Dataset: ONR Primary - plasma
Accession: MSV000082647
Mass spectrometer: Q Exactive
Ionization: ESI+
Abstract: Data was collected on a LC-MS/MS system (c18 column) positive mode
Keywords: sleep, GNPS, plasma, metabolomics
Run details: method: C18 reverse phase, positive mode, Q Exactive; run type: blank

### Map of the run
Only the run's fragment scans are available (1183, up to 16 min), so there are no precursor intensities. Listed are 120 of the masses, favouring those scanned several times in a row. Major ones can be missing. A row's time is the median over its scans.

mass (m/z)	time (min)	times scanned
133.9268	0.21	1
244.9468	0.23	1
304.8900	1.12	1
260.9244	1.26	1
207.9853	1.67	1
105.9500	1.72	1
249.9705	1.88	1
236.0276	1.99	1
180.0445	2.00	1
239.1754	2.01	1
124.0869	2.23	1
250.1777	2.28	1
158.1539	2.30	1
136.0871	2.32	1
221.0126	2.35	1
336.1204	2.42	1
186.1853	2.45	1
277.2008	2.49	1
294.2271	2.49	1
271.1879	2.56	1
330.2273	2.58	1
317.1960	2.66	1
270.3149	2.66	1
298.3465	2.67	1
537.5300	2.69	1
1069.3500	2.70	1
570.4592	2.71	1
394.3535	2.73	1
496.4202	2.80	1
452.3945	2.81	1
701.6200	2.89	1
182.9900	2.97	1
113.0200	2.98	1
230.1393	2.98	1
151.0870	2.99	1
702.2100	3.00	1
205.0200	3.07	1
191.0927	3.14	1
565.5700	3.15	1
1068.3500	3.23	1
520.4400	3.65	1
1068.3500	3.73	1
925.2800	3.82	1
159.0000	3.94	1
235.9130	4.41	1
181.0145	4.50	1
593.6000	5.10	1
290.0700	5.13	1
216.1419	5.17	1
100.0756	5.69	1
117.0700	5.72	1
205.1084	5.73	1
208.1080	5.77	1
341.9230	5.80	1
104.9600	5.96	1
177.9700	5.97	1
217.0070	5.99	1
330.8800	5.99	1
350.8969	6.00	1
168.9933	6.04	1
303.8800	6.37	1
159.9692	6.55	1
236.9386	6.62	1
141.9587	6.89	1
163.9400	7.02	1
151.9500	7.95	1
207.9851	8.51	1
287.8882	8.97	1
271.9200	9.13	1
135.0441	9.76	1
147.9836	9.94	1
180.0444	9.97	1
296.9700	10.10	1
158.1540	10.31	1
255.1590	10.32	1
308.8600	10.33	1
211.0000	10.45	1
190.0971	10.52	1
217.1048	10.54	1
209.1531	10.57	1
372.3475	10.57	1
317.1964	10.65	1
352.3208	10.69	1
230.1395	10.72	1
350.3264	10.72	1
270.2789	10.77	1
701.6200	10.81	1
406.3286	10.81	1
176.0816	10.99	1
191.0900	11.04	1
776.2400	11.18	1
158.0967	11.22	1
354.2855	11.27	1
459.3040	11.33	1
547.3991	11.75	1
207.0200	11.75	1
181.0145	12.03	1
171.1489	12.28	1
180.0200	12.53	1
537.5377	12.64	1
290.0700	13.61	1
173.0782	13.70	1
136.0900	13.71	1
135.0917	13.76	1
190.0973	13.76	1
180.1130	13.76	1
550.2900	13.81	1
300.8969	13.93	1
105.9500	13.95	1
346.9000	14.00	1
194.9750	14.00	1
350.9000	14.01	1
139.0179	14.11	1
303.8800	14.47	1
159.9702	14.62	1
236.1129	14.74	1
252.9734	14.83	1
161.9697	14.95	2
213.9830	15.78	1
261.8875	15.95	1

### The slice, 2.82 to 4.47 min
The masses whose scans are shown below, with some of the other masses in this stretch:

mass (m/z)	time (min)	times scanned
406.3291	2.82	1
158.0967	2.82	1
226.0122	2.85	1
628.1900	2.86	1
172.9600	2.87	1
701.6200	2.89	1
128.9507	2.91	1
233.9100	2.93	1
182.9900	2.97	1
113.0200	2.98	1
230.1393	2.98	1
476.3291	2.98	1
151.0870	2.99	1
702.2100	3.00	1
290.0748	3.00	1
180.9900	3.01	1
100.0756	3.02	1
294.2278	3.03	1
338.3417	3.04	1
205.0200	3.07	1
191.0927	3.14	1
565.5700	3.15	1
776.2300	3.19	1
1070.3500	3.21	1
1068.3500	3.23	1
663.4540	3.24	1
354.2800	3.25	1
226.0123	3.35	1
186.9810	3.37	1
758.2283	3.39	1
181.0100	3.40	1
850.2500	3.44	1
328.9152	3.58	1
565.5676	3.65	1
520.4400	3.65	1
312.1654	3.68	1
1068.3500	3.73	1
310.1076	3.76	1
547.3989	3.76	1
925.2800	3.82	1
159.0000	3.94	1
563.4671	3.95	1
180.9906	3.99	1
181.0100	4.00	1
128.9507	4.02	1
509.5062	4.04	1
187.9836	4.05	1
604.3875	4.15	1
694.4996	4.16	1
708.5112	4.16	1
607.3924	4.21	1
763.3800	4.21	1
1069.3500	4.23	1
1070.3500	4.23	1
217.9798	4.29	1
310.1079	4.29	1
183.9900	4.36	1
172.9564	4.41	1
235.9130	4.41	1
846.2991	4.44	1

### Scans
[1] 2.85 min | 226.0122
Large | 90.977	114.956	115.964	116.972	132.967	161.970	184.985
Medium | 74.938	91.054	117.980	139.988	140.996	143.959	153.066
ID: Likely inorganic or metal-containing ion.

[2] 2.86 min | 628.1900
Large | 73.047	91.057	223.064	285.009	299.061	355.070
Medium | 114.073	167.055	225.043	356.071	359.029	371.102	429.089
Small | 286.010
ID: Likely siloxane background ion.

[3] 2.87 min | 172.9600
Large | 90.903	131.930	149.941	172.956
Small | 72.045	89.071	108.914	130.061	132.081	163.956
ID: Likely inorganic or metal-containing ion.

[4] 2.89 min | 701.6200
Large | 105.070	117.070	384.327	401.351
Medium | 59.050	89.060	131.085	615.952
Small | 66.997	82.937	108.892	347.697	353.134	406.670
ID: Tentative composition C44H81N2O4+.
Chance of each structure for C44H80N2O4 [M+H]+: CCCCCCC(O)CCCCCCCCCCC(=O)NCc1cccc(CNC(=O)CCCCCCCCCCC(O)CCCCCC)c1: 0.16; CCCCCCC(O)CCCCCCCCCCC(=O)NCc1ccc(CNC(=O)CCCCCCCCCCC(O)CCCCCC)cc1: 0.08; CCC(O)CCCCCCCCCCCCCCC(=O)NCc1cccc(CNC(=O)CCCCCCCCCCCCCCC(O)CC)c1: 0.03; CCCC(O)CCCCCCCCCCCCCC(=O)NCc1cccc(CNC(=O)CCCCCCCCCCCCCC(O)CCC)c1: 0.03; other: 0.70

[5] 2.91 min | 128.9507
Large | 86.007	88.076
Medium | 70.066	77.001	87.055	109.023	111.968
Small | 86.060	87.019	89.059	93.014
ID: Not annotated.

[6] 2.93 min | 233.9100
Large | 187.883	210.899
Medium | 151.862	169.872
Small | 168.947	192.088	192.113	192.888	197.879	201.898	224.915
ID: Likely inorganic or metal-containing ion.

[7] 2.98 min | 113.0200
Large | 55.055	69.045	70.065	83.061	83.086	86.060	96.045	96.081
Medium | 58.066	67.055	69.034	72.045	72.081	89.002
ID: No confident match or formula.

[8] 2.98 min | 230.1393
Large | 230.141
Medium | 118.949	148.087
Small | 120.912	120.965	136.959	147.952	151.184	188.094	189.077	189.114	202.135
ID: Tentative composition C12H16N5+. This spectrum alone may not be enough to confirm it.

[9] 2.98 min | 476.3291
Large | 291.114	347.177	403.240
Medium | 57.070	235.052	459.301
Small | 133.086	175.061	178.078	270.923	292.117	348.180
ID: Tentative composition C28H47NO3P+. Class: Benzene and substituted derivatives.
Chance of each structure for C28H43O3P [M+NH4]+: bis(2,4-ditert-butylphenyl) hydrogen phosphite, CC(C)(C)c1ccc(OP(O)Oc2ccc(C(C)(C)C)cc2C(C)(C)C)c(C(C)(C)C)c1: 0.35; other: 0.65

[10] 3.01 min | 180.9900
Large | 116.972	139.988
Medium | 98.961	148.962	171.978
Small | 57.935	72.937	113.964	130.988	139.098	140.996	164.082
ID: Likely inorganic or metal-containing ion.

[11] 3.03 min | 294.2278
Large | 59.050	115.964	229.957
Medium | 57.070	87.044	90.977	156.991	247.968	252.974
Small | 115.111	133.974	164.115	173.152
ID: Unassigned.

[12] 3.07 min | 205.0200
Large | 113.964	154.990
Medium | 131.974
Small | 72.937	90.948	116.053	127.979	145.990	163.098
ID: Likely inorganic or metal-containing ion.

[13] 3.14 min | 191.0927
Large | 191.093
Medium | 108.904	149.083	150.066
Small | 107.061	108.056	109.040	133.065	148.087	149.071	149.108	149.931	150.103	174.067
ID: Tentative composition C9H11N4O+.

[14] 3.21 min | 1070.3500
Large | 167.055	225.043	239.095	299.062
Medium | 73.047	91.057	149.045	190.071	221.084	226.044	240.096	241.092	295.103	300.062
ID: Likely siloxane background ion.

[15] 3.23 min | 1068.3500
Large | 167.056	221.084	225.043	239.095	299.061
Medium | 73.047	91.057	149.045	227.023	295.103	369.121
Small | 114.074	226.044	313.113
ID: Likely siloxane background ion.

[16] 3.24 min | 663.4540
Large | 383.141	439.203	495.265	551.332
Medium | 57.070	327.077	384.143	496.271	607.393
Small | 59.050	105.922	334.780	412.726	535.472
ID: Likely Tris(2,4-di-tert-butylphenyl)phosphate, CC(C)(C)c1ccc(OP(=O)(Oc2ccc(C(C)(C)C)cc2C(C)(C)C)Oc2ccc(C(C)(C)C)cc2C(C)(C)C)c(C(C)(C)C)c1 or a close isomer (C42H63O4P, [M+H]+).
Chance of each structure for C42H63O4P [M+H]+: Tris(2,4-di-tert-butylphenyl)phosphate, CC(C)(C)c1ccc(OP(=O)(Oc2ccc(C(C)(C)C)cc2C(C)(C)C)Oc2ccc(C(C)(C)C)cc2C(C)(C)C)c(C(C)(C)C)c1: 0.30; tris(3,5-ditert-butylphenyl) phosphate, CC(C)(C)c1cc(OP(=O)(Oc2cc(C(C)(C)C)cc(C(C)(C)C)c2)Oc2cc(C(C)(C)C)cc(C(C)(C)C)c2)cc(C(C)(C)C)c1: 0.05; tris[2-(2,4,4-trimethylpentan-2-yl)phenyl] phosphate, CC(C)(C)CC(C)(C)c1ccccc1OP(=O)(Oc1ccccc1C(C)(C)CC(C)(C)C)Oc1ccccc1C(C)(C)CC(C)(C)C: 0.05; other: 0.60

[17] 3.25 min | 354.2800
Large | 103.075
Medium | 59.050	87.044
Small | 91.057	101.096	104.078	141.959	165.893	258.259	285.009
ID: Unknown.

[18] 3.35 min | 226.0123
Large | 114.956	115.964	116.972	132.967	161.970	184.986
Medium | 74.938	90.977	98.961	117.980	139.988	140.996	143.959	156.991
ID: Likely inorganic or metal-containing ion.

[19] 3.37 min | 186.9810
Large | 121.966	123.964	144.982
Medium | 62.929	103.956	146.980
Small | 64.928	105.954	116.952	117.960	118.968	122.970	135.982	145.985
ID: Likely inorganic or metal-containing ion.

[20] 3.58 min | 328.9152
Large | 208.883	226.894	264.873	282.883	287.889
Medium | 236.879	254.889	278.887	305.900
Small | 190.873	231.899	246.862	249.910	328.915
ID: Likely inorganic or metal-containing ion.

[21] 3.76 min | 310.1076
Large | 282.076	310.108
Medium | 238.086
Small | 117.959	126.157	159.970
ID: Ion C18H16NO4+, likely [M+H]+ of C18H15NO4; structure open.
Chance of each structure for C18H15NO4 [M+H]+: ethyl 4-(1,3-dioxo-4H-isoquinolin-2-yl)benzoate, CCOC(=O)c1ccc(N2C(=O)Cc3ccccc3C2=O)cc1: 0.11; ethyl 2-(4-hydroxyphenyl)-4-oxoquinoline-1-carboxylate, CCOC(=O)n1c(-c2ccc(O)cc2)cc(=O)c2ccccc21: 0.07; other: 0.82

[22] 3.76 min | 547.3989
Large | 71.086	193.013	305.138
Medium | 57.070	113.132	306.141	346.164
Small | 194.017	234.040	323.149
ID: Ion C33H55O6+, likely [M+H]+ of C33H54O6; structure open.

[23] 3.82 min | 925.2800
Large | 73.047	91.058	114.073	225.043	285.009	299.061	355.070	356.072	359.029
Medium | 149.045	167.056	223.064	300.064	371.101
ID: Likely siloxane background ion.

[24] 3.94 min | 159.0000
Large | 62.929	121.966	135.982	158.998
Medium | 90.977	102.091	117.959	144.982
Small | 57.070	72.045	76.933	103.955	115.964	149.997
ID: Likely inorganic or metal-containing ion.

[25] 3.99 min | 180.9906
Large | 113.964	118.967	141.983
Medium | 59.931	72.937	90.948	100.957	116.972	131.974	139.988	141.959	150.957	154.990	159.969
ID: Likely inorganic or metal-containing ion.

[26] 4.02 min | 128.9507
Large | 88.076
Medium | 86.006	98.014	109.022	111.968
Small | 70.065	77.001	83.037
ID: Unassigned.

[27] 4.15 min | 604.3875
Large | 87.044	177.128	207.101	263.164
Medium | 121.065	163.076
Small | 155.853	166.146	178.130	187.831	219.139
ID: Likely Cc1cc(CCC(=O)OCCOCCOCCOC(=O)CCc2cc(C)c(O)c(C(C)(C)C)c2)cc(C(C)(C)C)c1O (C34H50O8, [M+NH4]+).
Chance of each structure for C34H50O8 [M+NH4]+: Cc1cc(CCC(=O)OCCOCCOCCOC(=O)CCc2cc(C)c(O)c(C(C)(C)C)c2)cc(C(C)(C)C)c1O: 0.85; other: 0.15

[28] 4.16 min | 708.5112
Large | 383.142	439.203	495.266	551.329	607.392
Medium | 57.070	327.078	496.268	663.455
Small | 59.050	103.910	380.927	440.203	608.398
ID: Losses from the precursor: C2H7N to 663.455.

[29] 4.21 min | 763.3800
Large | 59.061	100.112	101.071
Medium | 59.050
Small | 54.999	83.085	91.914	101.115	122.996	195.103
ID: Tentative composition C43H51N6O7+.

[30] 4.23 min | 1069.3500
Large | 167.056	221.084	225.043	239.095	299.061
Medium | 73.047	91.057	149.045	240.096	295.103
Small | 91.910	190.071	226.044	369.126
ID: Likely siloxane background ion.

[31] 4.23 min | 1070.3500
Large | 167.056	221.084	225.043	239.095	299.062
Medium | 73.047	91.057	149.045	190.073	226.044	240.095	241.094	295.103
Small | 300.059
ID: Likely siloxane background ion.

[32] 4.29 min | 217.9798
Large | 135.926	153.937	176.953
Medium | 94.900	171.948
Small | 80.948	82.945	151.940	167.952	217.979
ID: Likely inorganic or metal-containing ion.

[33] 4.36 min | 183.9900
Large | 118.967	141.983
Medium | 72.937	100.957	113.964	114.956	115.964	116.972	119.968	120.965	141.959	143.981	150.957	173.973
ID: Likely inorganic or metal-containing ion.

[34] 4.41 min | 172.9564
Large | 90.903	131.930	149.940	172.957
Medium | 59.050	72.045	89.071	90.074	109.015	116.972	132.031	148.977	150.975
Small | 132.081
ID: Likely inorganic or metal-containing ion.

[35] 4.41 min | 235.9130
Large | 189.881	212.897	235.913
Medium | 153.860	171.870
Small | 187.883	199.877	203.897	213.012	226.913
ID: Likely inorganic or metal-containing ion.

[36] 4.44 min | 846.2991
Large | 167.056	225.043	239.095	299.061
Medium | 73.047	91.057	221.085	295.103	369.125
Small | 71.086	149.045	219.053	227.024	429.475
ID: Likely siloxane background ion.

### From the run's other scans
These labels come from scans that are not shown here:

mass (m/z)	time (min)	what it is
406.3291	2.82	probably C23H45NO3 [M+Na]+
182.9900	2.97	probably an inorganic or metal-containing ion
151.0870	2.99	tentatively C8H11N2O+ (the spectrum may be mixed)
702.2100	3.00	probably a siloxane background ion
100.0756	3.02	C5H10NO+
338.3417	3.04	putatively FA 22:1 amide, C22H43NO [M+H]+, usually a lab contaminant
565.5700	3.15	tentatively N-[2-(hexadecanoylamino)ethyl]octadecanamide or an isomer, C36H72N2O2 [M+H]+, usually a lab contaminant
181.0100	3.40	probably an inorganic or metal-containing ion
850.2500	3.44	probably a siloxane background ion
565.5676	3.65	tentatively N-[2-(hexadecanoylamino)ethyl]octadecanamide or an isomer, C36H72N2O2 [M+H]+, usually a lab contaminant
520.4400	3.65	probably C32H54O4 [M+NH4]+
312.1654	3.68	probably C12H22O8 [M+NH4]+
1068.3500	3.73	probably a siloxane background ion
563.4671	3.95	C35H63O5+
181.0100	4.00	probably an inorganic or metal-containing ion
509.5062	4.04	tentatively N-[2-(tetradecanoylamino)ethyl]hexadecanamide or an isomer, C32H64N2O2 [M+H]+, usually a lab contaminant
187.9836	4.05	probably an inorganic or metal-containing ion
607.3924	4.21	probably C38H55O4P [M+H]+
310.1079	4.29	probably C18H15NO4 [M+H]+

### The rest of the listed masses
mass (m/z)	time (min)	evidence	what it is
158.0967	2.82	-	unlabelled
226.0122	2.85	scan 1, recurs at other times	probably an inorganic or metal-containing ion (perhaps background, or a peak's tail)
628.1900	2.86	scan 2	probably a siloxane background ion
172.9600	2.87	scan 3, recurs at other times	probably an inorganic or metal-containing ion (perhaps background, or a peak's tail)
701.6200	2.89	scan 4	tentatively C44H81N2O4+
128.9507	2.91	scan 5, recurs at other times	unlabelled (perhaps background, or a peak's tail)
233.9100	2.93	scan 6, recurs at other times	probably an inorganic or metal-containing ion (perhaps background, or a peak's tail)
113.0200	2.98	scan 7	unlabelled
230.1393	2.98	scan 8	tentatively C12H16N5+
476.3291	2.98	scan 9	tentatively C28H47NO3P+
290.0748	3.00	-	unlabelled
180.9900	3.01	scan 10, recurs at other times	probably an inorganic or metal-containing ion (perhaps background, or a peak's tail)
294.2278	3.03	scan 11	unlabelled
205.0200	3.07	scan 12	probably an inorganic or metal-containing ion
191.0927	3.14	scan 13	tentatively C9H11N4O+
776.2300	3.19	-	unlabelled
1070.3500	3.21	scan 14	probably a siloxane background ion
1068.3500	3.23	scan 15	probably a siloxane background ion
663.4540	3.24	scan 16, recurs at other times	likely Tris(2,4-di-tert-butylphenyl)phosphate or an isomer, C42H63O4P [M+H]+, usually a lab contaminant (perhaps background, or a peak's tail)
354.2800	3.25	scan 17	unlabelled
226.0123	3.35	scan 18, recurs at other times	probably an inorganic or metal-containing ion (perhaps background, or a peak's tail)
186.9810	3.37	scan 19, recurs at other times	probably an inorganic or metal-containing ion (perhaps background, or a peak's tail)
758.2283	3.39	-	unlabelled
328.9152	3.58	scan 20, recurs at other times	probably an inorganic or metal-containing ion (perhaps background, or a peak's tail)
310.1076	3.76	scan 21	probably C18H15NO4 [M+H]+
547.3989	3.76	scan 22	probably C33H54O6 [M+H]+
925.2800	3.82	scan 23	probably a siloxane background ion
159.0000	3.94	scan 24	probably an inorganic or metal-containing ion
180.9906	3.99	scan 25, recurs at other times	probably an inorganic or metal-containing ion (perhaps background, or a peak's tail)
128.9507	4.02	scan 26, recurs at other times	unlabelled (perhaps background, or a peak's tail)
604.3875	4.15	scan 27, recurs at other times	likely Cc1cc(CCC(=O)OCCOCCOCCOC(=O)CCc2cc(C)c(O)c(C(C)(C)C)c2)cc(C(C)(C)C)c1O, C34H50O8 [M+NH4]+, usually a lab contaminant (perhaps background, or a peak's tail)
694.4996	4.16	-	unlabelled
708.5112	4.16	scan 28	unlabelled
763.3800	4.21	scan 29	tentatively C43H51N6O7+
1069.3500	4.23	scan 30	probably a siloxane background ion
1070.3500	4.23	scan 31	probably a siloxane background ion
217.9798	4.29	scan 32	probably an inorganic or metal-containing ion
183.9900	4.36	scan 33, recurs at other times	probably an inorganic or metal-containing ion (perhaps background, or a peak's tail)
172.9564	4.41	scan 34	probably an inorganic or metal-containing ion
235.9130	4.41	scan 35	probably an inorganic or metal-containing ion
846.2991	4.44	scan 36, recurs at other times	probably a siloxane background ion (perhaps background, or a peak's tail)